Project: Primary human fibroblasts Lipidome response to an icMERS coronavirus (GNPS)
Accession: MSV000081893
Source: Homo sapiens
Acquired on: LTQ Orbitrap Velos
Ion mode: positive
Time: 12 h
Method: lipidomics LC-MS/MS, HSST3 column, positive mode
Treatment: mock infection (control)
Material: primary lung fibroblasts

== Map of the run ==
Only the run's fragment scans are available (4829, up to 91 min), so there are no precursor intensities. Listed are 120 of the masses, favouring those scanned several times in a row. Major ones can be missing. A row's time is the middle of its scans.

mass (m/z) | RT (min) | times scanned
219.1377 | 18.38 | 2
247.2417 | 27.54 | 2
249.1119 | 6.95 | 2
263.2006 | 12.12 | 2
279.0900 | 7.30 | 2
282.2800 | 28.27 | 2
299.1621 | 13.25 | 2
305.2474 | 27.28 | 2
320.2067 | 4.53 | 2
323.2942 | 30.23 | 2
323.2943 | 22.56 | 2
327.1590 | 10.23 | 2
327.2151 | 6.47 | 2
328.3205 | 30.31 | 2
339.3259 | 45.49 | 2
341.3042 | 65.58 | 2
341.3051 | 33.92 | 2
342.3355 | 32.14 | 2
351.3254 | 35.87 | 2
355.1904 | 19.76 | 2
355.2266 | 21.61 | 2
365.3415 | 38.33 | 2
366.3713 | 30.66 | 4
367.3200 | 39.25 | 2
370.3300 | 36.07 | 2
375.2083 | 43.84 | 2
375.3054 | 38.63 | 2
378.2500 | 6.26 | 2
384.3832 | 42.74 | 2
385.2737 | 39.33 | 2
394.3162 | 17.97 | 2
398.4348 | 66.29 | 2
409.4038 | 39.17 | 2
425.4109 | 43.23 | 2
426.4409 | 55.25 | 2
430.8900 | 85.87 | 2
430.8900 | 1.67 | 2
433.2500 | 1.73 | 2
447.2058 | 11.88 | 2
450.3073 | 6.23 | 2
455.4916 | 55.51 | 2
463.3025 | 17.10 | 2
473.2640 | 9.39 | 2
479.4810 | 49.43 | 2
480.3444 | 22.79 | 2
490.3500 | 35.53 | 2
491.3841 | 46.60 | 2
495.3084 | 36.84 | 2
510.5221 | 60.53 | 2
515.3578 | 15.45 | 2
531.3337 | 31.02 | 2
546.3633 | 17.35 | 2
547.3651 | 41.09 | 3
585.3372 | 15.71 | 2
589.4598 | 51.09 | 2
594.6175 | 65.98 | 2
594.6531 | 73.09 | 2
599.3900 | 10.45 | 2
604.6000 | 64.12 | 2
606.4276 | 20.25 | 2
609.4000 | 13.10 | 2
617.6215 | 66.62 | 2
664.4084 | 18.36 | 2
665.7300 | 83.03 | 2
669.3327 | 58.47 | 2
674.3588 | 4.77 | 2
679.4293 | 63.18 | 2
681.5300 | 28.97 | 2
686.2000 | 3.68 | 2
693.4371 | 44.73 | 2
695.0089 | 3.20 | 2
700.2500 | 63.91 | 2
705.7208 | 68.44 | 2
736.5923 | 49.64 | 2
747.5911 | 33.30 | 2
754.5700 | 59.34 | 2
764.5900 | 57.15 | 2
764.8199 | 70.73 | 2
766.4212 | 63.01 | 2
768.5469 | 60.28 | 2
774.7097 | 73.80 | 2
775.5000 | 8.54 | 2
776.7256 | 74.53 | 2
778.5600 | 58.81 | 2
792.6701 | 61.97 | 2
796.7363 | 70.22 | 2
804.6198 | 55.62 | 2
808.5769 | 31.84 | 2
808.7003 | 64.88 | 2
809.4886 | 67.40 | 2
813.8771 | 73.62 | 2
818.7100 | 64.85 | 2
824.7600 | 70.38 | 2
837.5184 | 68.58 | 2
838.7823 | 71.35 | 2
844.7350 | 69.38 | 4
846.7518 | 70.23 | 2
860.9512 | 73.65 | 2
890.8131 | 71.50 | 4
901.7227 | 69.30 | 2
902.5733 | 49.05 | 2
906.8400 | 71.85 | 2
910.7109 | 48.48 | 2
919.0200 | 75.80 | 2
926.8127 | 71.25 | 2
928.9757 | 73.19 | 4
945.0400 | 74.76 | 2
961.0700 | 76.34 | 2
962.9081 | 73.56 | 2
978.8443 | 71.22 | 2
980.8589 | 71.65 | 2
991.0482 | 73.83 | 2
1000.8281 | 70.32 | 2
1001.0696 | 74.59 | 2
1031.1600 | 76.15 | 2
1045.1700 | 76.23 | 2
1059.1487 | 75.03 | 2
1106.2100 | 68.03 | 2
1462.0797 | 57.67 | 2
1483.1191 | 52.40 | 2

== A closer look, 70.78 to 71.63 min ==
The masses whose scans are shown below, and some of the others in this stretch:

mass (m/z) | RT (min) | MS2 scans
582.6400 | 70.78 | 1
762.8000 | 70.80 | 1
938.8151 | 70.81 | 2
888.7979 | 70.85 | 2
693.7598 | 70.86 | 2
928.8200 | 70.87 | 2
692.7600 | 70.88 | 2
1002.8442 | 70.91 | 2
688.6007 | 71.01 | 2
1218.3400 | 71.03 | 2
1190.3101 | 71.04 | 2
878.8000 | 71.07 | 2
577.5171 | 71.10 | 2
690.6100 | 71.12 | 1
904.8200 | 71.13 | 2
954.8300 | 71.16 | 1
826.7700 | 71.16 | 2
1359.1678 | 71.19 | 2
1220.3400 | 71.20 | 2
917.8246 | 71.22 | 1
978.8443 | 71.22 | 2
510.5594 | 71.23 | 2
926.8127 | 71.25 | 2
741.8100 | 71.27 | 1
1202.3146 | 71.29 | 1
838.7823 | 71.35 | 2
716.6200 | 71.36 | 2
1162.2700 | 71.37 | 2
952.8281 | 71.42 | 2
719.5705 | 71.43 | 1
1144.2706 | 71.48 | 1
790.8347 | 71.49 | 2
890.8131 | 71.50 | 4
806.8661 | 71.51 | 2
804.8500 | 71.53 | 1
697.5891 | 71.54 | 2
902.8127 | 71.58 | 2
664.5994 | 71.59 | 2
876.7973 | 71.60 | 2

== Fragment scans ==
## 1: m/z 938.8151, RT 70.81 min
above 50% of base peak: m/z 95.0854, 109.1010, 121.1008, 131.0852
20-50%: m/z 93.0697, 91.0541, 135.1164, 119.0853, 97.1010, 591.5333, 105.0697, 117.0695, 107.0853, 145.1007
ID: [M+NH4]+ of TG 57:6, C60H104O6 (rule-based lipid annotation). Only the total of carbons and double bonds is known.
Peak formulas, by exact mass: 91.0541 C7H7+; 93.0697 C7H9+; 95.0854 C7H11+; 97.1010 C7H13+; 105.0697 C8H9+; 107.0853 C8H11+; 109.1010 C8H13+; 117.0695 C9H9+; 119.0853 C9H11+; 121.1008 C9H13+; 131.0852 C10H11+; 135.1164 C10H15+; 145.1007 C11H13+; 591.5333 C38H71O4+

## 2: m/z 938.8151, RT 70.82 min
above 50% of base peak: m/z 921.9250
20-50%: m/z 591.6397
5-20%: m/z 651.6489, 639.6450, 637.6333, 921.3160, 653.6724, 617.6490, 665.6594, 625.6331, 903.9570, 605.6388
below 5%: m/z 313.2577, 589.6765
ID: Best ion formula, uncertain: C60H108NO6+. A better scan would help confirm this.

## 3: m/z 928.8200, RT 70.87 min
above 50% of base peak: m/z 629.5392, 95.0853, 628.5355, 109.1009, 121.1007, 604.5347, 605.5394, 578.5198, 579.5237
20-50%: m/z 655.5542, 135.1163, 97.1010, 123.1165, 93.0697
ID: Best ion formula, uncertain: C59H108NO6+. What was isolated is the M+2 isotope of that ion. Estimated probability 0.62.

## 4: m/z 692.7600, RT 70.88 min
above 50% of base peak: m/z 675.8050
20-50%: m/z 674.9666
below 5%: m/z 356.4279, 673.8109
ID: Reads as inorganic or metal-containing ion. Estimated probability 0.80.

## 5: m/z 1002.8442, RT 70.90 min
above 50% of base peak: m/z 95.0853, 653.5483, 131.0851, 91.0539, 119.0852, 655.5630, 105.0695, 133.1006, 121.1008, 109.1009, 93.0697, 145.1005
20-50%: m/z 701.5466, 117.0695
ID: Level 3: TG 62:9 | C65H108O6 | [M+NH4]+. Sum composition; the individual chains are not resolved.
Peak formulas, by exact mass: 91.0539 C7H7+; 93.0697 C7H9+; 95.0853 C7H11+; 105.0695 C8H9+; 109.1009 C8H13+; 117.0695 C9H9+; 119.0852 C9H11+; 121.1008 C9H13+; 131.0851 C10H11+; 133.1006 C10H13+; 145.1005 C11H13+; 653.5483 C43H73O4+; 655.5630 C43H75O4+; 701.5466 C47H73O4+

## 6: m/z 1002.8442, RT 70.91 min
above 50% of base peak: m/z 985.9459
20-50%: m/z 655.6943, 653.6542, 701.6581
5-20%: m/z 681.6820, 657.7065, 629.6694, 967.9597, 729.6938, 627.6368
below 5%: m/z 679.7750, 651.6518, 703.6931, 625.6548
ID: Best ion formula, uncertain: C65H112NO6+. Much of the strong signal is not assigned to this ion.

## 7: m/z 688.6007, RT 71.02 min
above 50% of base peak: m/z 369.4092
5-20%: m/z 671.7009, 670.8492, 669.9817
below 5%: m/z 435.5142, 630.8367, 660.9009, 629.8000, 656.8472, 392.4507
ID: Best ion formula, uncertain: C47H78NO2+. Estimated probability 0.56.
Peak formulas, by exact mass: 369.4092 C25H53O+
Possible structures for C47H74O2 [M+NH4]+ (probability): 15% CCC=CCC=CCC=CCC=CCCCCCC(=O)OC1CCC2(C)C(=CCC3C2CCC2(C)C(C(C)C=CC(C)C(C)C)CCC32)C1; 85% something else

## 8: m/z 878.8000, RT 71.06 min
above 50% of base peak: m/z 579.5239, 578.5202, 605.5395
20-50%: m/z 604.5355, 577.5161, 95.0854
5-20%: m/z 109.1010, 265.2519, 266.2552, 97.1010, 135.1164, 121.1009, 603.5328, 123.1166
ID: Best ion formula, uncertain: C55H106NO6+. What was isolated is the M+2 isotope of that ion. Estimated probability 0.68.

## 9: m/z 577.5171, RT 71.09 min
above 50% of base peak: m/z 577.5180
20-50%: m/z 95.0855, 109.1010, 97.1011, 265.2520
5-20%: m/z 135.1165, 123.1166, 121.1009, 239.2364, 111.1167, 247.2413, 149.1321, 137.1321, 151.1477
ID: Ion formula C37H69O4+; adduct and structure open. Estimated probability 1.00. Class: Glycerolipids.
Peak formulas, by exact mass: 95.0855 C7H11+; 97.1011 C7H13+; 109.1010 C8H13+; 111.1167 C8H15+; 121.1009 C9H13+; 123.1166 C9H15+; 135.1165 C10H15+; 137.1321 C10H17+; 149.1321 C11H17+; 151.1477 C11H19+; 239.2364 C16H31O+; 247.2413 C18H31+; 265.2520 C18H33O+; 577.5180 C37H69O4+ (precursor)

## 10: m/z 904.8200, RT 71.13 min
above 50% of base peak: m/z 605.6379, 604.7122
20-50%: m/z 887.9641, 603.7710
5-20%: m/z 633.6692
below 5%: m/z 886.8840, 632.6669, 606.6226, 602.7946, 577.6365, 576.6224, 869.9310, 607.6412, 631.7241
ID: Best ion formula, uncertain: C57H108NO6+. What was isolated is the M+2 isotope of that ion.

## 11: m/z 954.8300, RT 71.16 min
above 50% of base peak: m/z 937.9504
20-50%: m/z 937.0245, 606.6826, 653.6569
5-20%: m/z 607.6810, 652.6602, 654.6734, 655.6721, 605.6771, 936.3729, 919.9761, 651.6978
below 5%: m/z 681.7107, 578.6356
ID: Best ion formula, uncertain: C61H110NO6+. What was isolated is the M+2 isotope of that ion.

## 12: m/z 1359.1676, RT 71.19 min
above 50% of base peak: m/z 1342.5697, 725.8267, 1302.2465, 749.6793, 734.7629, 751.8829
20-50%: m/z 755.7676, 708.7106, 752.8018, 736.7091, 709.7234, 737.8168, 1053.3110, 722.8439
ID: Best ion formula, uncertain: C94H152NO4+. Another ion of the same compound would help confirm this. Much of the strong signal is not assigned to this ion.

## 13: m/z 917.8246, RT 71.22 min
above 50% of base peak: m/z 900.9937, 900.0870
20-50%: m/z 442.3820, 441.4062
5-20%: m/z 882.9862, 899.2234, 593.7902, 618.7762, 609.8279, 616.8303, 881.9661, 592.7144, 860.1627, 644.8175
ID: Best ion formula, uncertain: C57H109N2O6+. Another ion of the same compound would help confirm this.

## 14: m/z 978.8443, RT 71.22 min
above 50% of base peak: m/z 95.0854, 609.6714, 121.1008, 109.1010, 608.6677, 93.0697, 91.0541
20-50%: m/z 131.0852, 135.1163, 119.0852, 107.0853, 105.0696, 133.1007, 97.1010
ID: Best ion formula, uncertain: C63H112NO6+. Estimated probability 0.65. Class: Glycerolipids.
Peak formulas, by exact mass: 91.0541 C7H7+; 93.0697 C7H9+; 95.0854 C7H11+; 97.1010 C7H13+; 105.0696 C8H9+; 107.0853 C8H11+; 109.1010 C8H13+; 119.0852 C9H11+; 121.1008 C9H13+; 131.0852 C10H11+; 133.1007 C10H13+; 135.1163 C10H15+; 608.6677 C41H86NO+

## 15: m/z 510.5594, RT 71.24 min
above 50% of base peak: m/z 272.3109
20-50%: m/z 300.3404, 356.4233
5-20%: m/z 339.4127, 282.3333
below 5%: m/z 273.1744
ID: Ion formula C34H72NO+; adduct and structure open. A better scan would help confirm this. Much of the strong signal is not assigned to this ion.

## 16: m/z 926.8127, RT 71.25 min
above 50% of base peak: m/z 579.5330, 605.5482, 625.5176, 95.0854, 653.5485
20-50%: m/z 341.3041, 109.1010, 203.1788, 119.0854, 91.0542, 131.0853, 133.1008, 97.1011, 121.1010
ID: [M+NH4]+ of TG 56:5, C59H104O6 (rule-based lipid annotation).
Peak formulas, by exact mass: 91.0542 C7H7+; 95.0854 C7H11+; 97.1011 C7H13+; 109.1010 C8H13+; 119.0854 C9H11+; 121.1010 C9H13+; 131.0853 C10H11+; 133.1008 C10H13+; 203.1788 C15H23+; 341.3041 C21H41O3+; 579.5330 C37H71O4+; 605.5482 C39H73O4+; 625.5176 C41H69O4+; 653.5485 C43H73O4+

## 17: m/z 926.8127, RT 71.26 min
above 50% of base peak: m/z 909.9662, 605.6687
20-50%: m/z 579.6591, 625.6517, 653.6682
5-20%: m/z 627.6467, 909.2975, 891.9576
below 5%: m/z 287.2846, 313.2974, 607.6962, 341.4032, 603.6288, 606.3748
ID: Best ion formula, uncertain: C59H108NO6+. Much of the strong signal is not assigned to this ion.

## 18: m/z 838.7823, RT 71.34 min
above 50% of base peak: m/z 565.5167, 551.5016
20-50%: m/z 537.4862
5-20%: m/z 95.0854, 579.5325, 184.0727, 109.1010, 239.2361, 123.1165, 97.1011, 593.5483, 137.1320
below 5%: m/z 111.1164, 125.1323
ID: [M+NH4]+ of TG 49:0, C52H100O6 (rule-based lipid annotation).
Peak formulas, by exact mass: 95.0854 C7H11+; 97.1011 C7H13+; 109.1010 C8H13+; 111.1164 C8H15+; 123.1165 C9H15+; 137.1320 C10H17+; 239.2361 C16H31O+; 537.4862 C34H65O4+; 551.5016 C35H67O4+; 565.5167 C36H69O4+; 579.5325 C37H71O4+; 593.5483 C38H73O4+

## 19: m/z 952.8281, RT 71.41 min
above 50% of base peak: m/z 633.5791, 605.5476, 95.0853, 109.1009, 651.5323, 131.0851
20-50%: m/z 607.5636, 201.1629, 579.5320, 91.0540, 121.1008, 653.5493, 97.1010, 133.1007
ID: Lipid: TG 58:6 (C61H106O6, [M+NH4]+). Only the total of carbons and double bonds is known.
Peak formulas, by exact mass: 91.0540 C7H7+; 95.0853 C7H11+; 97.1010 C7H13+; 109.1009 C8H13+; 121.1008 C9H13+; 131.0851 C10H11+; 133.1007 C10H13+; 201.1629 C15H21+; 579.5320 C37H71O4+; 605.5476 C39H73O4+; 607.5636 C39H75O4+; 633.5791 C41H77O4+; 651.5323 C43H71O4+; 653.5493 C43H73O4+

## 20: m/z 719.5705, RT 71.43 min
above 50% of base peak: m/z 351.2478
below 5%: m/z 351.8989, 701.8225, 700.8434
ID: Best ion formula, uncertain: C49H76NaO2+. Another ion of the same compound would help confirm this. Much of the strong signal is not assigned to this ion.

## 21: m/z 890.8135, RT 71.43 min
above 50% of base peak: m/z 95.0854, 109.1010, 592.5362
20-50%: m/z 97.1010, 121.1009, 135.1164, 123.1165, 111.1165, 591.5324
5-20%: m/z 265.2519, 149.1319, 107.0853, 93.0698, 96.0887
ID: Level 3: TG 53:2 | C56H104O6 | [M+NH4]+.
Peak formulas, by exact mass: 93.0698 C7H9+; 95.0854 C7H11+; 97.1010 C7H13+; 107.0853 C8H11+; 109.1010 C8H13+; 111.1165 C8H15+; 121.1009 C9H13+; 123.1165 C9H15+; 135.1164 C10H15+; 149.1319 C11H17+; 265.2519 C18H33O+; 591.5324 C38H71O4+

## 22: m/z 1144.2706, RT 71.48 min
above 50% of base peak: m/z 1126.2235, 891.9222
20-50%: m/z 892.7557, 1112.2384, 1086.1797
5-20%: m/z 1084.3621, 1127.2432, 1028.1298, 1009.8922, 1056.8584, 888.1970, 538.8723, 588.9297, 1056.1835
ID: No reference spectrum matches. No confident formula. Mass differences fit NH3 to 1127.2432, CH4O to 1112.2384.

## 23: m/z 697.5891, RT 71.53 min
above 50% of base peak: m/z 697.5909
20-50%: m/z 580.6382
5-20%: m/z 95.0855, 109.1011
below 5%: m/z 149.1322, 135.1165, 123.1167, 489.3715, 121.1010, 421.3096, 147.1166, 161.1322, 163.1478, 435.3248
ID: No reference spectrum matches. No confident formula. Fragments with one fitting formula: 163.1478 C12H19+, 161.1322 C12H17+, 149.1322 C11H17+, 147.1166 C11H15+, 135.1165 C10H15+, 123.1167 C9H15+, 121.1010 C9H13+, 109.1011 C8H13+, 95.0855 C7H11+.

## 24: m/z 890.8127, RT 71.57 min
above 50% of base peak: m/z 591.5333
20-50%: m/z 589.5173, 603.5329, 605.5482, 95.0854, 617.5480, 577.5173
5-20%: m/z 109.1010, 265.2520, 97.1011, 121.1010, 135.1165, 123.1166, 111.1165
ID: Lipid: TG 53:2 (C56H104O6, [M+NH4]+).
Peak formulas, by exact mass: 95.0854 C7H11+; 97.1011 C7H13+; 109.1010 C8H13+; 111.1165 C8H15+; 121.1010 C9H13+; 123.1166 C9H15+; 135.1165 C10H15+; 265.2520 C18H33O+; 577.5173 C37H69O4+; 589.5173 C38H69O4+; 591.5333 C38H71O4+; 603.5329 C39H71O4+; 605.5482 C39H73O4+; 617.5480 C40H73O4+

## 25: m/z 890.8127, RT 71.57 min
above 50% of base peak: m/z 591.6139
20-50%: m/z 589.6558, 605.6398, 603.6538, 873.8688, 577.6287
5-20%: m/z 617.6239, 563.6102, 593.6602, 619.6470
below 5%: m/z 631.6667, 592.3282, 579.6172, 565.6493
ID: Best ion formula, uncertain: C56H108NO6+.

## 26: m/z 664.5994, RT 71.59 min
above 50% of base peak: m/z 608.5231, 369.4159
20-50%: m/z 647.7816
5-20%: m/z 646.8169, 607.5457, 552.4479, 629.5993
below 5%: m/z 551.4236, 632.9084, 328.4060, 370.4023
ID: Reads as inorganic or metal-containing ion. A better scan would help confirm this. Estimated probability 0.66.

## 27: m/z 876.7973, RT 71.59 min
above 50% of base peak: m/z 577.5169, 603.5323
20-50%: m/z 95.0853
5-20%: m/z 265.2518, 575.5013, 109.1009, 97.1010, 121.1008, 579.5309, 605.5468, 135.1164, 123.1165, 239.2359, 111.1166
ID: Level 3: TG 52:2 | C55H102O6 | [M+NH4]+. Sum composition; the individual chains are not resolved.
Peak formulas, by exact mass: 95.0853 C7H11+; 97.1010 C7H13+; 109.1009 C8H13+; 111.1166 C8H15+; 121.1008 C9H13+; 123.1165 C9H15+; 135.1164 C10H15+; 239.2359 C16H31O+; 265.2518 C18H33O+; 575.5013 C37H67O4+; 577.5169 C37H69O4+; 579.5309 C37H71O4+; 603.5323 C39H71O4+; 605.5468 C39H73O4+

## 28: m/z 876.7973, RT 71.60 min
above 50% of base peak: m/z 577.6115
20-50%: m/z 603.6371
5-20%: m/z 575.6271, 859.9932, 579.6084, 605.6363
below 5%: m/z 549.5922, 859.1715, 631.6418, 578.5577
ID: Ion formula C55H106NO6+; adduct and structure open. Estimated probability 0.92. Class: Glycerolipids. A better scan would help confirm this.
Peak formulas, by exact mass: 549.5922 C38H77O+; 579.6084 C39H79O2+

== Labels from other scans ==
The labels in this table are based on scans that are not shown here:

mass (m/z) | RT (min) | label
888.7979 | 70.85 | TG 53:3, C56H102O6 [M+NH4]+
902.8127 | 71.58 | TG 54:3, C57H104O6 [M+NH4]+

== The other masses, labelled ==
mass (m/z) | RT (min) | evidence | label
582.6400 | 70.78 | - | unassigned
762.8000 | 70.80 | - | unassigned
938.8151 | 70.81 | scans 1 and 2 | TG 57:6, C60H104O6 [M+NH4]+
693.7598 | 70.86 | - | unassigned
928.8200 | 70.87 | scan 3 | perhaps an isotope peak of C59H108NO6+
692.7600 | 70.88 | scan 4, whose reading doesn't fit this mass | unassigned
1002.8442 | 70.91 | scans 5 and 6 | TG 62:9, C65H108O6 [M+NH4]+
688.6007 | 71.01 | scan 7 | tentatively C47H78NO2+
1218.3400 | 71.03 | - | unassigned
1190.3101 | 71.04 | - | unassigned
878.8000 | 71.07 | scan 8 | perhaps an isotope peak of C55H106NO6+
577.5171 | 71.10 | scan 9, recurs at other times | C37H69O4+ (perhaps background, or a peak's tail)
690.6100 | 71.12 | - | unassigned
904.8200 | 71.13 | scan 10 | perhaps an isotope peak of C57H108NO6+
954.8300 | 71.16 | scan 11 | perhaps an isotope peak of C61H110NO6+
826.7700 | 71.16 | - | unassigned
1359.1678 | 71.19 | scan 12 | tentatively C94H152NO4+ (the spectrum may be mixed)
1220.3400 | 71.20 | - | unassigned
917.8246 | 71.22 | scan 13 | tentatively C57H109N2O6+
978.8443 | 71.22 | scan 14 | tentatively C63H112NO6+
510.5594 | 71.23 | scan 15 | probably C34H72NO+ (the spectrum may be mixed)
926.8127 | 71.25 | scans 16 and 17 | TG 56:5, C59H104O6 [M+NH4]+
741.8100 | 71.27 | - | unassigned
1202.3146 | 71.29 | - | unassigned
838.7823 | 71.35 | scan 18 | TG 49:0, C52H100O6 [M+NH4]+
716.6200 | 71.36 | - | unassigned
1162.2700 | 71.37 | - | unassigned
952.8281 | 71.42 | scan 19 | TG 58:6, C61H106O6 [M+NH4]+
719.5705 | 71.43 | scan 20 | tentatively C49H76NaO2+ (the spectrum may be mixed)
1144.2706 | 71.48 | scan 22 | unassigned
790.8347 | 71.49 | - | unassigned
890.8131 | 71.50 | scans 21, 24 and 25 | TG 53:2, C56H104O6 [M+NH4]+
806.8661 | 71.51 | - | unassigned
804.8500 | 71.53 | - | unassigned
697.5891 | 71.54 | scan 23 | unassigned
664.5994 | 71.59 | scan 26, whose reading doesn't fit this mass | unassigned
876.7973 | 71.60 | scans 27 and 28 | TG 52:2, C55H102O6 [M+NH4]+